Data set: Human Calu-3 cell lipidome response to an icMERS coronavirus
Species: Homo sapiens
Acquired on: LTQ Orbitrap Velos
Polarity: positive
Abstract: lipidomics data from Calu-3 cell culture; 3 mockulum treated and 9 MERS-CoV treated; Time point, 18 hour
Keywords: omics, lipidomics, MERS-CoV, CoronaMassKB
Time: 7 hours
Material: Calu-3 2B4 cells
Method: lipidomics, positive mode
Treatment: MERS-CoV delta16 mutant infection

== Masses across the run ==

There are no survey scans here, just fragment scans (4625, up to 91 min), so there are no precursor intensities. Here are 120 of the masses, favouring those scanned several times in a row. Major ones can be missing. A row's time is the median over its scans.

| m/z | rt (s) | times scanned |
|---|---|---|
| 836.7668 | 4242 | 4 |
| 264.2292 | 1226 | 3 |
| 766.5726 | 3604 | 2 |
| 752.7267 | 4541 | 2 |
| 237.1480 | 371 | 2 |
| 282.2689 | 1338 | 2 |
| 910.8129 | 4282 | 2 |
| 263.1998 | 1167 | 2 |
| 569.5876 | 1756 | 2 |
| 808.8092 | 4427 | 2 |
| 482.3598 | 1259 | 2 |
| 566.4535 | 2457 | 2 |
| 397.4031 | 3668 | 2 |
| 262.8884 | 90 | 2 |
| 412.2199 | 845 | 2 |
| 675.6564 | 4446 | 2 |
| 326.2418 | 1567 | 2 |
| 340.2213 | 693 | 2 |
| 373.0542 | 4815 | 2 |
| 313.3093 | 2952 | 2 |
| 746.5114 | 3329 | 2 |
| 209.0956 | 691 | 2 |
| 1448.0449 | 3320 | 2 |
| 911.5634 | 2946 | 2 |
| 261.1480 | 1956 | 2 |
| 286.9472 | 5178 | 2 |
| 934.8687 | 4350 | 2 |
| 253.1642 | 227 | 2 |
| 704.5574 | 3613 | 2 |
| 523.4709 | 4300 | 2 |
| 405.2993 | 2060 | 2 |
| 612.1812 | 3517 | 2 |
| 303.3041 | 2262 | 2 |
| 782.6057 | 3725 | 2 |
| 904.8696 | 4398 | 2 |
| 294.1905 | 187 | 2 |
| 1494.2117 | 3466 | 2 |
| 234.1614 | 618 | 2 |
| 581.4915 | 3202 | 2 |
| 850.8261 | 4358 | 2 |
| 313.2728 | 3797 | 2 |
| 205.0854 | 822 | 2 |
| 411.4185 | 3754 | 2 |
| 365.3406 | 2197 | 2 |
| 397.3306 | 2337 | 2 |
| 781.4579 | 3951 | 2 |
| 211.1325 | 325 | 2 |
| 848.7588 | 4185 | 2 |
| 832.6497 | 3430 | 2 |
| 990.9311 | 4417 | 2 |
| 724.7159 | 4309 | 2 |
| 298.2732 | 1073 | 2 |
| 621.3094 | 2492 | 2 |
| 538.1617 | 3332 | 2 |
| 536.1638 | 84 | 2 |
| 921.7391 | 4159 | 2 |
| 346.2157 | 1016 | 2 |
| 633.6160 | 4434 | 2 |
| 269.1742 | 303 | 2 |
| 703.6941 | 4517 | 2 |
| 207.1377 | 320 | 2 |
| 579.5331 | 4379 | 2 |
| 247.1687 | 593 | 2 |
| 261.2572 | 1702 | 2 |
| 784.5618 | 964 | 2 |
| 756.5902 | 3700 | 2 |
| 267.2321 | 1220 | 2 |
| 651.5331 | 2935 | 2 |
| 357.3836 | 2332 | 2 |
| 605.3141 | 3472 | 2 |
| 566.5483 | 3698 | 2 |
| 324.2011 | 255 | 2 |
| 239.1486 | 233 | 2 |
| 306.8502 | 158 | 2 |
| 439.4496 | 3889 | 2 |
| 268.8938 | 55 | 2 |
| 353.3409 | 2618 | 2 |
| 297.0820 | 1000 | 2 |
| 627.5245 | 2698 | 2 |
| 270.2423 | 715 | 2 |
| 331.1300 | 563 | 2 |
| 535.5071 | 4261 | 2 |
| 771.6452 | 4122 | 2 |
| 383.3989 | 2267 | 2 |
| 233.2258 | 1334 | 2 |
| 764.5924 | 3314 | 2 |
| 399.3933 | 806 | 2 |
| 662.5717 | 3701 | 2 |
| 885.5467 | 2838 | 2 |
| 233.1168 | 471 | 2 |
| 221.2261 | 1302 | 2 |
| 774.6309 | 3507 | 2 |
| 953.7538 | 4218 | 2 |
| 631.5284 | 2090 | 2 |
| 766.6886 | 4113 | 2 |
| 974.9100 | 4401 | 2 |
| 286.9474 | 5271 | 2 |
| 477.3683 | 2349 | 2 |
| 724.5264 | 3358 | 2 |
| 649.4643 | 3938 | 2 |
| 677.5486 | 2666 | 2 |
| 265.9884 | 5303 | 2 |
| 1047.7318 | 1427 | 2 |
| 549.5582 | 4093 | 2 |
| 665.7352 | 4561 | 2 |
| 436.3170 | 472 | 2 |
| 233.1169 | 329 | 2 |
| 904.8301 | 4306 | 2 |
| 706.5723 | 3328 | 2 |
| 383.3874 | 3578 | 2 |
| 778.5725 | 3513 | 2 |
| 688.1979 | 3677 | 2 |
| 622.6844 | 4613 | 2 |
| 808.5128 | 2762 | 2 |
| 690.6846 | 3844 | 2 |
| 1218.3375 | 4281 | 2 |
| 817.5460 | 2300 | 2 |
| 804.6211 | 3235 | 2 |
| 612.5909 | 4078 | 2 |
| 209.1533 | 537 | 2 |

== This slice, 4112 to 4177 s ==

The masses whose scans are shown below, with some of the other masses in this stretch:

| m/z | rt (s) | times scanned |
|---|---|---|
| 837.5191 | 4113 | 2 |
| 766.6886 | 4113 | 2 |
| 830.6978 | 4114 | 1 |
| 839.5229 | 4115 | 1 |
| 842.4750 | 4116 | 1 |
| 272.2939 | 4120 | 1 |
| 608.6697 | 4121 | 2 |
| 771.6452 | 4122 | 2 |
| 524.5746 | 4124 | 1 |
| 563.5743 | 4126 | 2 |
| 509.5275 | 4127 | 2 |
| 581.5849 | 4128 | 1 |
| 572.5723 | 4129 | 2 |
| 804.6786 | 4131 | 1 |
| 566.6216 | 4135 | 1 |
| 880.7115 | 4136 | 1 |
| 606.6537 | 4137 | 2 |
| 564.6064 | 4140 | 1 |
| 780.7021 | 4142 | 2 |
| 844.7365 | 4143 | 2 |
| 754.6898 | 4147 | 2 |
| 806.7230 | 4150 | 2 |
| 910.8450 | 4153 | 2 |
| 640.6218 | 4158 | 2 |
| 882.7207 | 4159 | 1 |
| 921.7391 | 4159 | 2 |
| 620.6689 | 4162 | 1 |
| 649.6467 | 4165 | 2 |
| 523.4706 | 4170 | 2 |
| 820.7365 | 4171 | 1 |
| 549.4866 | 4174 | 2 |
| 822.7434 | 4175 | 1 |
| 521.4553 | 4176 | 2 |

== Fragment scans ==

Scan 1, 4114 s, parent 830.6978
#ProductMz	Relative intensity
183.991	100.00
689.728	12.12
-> Tentative composition C48H97NO7P+. This scan alone may not settle the call.

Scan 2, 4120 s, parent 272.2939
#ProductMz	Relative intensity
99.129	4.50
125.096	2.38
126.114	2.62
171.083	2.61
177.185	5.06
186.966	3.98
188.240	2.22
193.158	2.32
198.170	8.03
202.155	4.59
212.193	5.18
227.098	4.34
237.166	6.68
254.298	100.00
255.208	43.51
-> Tentative composition C17H38NO+. This scan alone may not settle the call. Much of the strong signal is not assigned to this ion.

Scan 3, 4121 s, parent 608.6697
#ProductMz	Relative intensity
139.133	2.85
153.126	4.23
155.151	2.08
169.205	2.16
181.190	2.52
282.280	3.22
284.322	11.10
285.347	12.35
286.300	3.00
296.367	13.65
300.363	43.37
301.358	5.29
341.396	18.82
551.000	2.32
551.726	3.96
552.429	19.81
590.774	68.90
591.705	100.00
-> Tentative composition C41H86NO+. This scan alone may not settle the call.

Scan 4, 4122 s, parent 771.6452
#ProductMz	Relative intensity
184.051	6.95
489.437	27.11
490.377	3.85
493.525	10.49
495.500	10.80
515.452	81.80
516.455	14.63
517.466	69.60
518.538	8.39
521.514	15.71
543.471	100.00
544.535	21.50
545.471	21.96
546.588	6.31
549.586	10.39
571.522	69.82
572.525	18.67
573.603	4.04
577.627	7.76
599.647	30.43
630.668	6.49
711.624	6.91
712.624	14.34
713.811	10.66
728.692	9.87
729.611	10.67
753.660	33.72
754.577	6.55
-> The ion is C47H88NaO6+. This scan alone may not settle the call.

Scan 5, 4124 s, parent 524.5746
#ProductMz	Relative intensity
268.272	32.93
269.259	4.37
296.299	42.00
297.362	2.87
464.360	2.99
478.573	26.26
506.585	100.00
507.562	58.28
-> Likely inorganic or metal-containing ion.

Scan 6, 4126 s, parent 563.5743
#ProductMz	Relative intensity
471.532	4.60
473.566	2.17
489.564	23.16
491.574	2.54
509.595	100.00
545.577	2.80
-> Likely inorganic or metal-containing ion. This scan alone may not settle the call.

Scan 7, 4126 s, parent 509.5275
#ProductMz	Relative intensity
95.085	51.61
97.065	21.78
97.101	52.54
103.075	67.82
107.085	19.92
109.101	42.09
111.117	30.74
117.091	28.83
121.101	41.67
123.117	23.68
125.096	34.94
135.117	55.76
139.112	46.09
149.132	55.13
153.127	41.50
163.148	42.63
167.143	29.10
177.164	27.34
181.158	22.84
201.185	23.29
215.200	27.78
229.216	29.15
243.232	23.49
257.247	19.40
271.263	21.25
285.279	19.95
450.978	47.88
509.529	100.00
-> Tentatively Methyl Tritriacontanoate, CCCCCCCCCCCCCCCCCCCCCCCCCCCCCCCCC(=O)OC or a related isomer (C34H68O2, [M+H]+). Class: Fatty Acyls.
Candidates for C34H68O2 [M+H]+, with the chance of each:
Methyl Tritriacontanoate, CCCCCCCCCCCCCCCCCCCCCCCCCCCCCCCCC(=O)OC, p=14%
decyl tetracosanoate, CCCCCCCCCCCCCCCCCCCCCCCC(=O)OCCCCCCCCCC, p=8%
octyl hexacosanoate, CCCCCCCCCCCCCCCCCCCCCCCCCC(=O)OCCCCCCCC, p=6%
not listed, p=72%

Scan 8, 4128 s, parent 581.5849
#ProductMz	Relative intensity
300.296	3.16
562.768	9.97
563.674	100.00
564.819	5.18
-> Likely inorganic or metal-containing ion.

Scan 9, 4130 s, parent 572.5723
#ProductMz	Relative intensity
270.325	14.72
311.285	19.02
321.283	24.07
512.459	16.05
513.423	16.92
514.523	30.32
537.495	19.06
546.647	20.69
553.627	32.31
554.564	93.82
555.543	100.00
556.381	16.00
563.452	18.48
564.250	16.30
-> Precursor loses H2O to 554.564. The ion is C37H75NNaO+. Another ion of the same compound would help confirm this.

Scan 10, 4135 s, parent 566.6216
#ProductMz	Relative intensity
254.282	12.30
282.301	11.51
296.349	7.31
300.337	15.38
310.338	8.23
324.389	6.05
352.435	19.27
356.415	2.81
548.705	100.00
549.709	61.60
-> Tentative composition C38H80NO+. This scan alone may not settle the call.

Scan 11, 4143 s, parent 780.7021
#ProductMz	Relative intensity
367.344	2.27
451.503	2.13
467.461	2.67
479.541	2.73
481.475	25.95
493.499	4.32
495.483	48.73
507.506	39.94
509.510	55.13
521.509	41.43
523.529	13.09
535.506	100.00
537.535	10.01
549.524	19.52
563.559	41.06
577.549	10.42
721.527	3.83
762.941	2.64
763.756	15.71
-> Tentative composition C48H94NO6+. This scan alone may not settle the call.

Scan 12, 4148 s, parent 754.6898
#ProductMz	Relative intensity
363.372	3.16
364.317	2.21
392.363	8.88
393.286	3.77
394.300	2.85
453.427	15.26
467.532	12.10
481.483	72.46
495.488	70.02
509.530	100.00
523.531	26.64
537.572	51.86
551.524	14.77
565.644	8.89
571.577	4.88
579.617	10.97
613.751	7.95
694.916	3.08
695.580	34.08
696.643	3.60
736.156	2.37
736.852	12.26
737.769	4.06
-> The ion is C46H92NO6+. This scan alone may not settle the call.

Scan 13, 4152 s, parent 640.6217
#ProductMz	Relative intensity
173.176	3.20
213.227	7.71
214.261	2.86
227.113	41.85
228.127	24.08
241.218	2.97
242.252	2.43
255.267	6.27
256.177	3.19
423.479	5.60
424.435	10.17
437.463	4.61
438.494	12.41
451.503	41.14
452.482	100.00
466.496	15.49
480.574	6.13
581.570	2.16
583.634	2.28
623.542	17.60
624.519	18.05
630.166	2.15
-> Tentative composition C40H82NO4+.

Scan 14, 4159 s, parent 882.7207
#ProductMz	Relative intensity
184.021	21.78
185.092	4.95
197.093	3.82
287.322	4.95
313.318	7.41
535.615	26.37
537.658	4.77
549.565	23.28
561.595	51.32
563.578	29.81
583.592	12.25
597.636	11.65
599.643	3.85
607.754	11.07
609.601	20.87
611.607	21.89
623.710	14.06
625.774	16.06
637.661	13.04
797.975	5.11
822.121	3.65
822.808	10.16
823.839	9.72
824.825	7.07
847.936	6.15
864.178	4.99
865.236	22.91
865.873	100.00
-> Tentative composition C52H99NO7P+. What was isolated is the M+2 isotope of that ion.

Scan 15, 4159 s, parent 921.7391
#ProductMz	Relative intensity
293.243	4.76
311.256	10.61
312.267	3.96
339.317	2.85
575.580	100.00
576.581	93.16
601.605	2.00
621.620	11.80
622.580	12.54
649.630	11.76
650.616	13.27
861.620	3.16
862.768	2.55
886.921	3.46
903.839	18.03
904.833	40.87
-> Tentative composition C54H102N2O7P+. Another ion of the same compound would help confirm this.

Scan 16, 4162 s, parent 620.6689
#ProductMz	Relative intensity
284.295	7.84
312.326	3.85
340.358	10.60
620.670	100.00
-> Tentative composition C42H86NO+.

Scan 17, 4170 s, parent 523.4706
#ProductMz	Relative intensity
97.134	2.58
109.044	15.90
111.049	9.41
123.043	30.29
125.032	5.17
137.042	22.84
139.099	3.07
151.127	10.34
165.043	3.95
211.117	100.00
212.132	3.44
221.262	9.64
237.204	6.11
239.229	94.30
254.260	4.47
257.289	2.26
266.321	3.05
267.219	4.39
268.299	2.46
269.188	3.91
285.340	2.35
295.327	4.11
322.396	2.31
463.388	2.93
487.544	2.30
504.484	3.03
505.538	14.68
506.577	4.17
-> The ion is C33H63O4+. This scan alone may not settle the call.

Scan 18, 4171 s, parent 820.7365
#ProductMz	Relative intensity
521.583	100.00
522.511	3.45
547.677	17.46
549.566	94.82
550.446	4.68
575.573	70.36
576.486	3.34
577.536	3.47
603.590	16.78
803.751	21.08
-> The ion is C51H98NO6+. This scan alone may not settle the call.

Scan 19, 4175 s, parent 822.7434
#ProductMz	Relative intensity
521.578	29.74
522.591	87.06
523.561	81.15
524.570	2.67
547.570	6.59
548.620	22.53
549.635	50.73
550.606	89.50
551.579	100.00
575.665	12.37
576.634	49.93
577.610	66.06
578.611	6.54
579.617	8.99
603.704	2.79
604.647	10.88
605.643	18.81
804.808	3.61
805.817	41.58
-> Tentative composition C51H98NO6+. What was isolated is the M+2 isotope of that ion.

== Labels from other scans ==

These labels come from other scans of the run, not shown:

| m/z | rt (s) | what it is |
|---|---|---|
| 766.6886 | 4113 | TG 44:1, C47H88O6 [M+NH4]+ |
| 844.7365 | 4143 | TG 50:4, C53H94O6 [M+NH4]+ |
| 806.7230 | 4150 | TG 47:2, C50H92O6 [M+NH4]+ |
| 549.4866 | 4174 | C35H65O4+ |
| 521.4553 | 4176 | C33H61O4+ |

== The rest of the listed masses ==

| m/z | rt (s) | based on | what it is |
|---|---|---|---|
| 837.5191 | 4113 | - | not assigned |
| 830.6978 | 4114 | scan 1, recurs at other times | tentatively C48H97NO7P+ (perhaps background, or a peak's tail) |
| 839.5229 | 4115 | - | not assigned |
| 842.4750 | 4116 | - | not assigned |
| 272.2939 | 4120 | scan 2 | tentatively C17H38NO+ (the spectrum may be mixed) |
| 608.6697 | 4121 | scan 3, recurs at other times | tentatively C41H86NO+ (perhaps background, or a peak's tail) |
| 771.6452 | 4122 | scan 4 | probably C47H88NaO6+ |
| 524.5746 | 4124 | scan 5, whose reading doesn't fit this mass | not assigned |
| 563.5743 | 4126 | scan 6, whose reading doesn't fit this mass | not assigned |
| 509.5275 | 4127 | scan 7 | tentatively Methyl Tritriacontanoate or an isomer, C34H68O2 [M+H]+ |
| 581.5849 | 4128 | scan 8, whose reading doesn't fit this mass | not assigned |
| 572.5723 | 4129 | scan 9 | probably C37H75NNaO+ |
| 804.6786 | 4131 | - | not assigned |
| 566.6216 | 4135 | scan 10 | tentatively C38H80NO+ |
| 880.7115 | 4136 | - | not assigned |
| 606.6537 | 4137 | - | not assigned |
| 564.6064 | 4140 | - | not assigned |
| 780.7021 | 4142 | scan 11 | tentatively C48H94NO6+ |
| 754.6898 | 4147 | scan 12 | probably C46H92NO6+ |
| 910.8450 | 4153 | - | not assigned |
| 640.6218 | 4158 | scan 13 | tentatively C40H82NO4+ |
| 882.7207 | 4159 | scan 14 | perhaps an isotope peak of C52H99NO7P+ |
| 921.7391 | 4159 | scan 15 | tentatively C54H102N2O7P+ |
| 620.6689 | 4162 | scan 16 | tentatively C42H86NO+ |
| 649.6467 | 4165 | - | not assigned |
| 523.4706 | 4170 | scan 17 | probably C33H63O4+ |
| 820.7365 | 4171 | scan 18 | probably C51H98NO6+ |
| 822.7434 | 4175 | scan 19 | perhaps an isotope peak of C51H98NO6+ |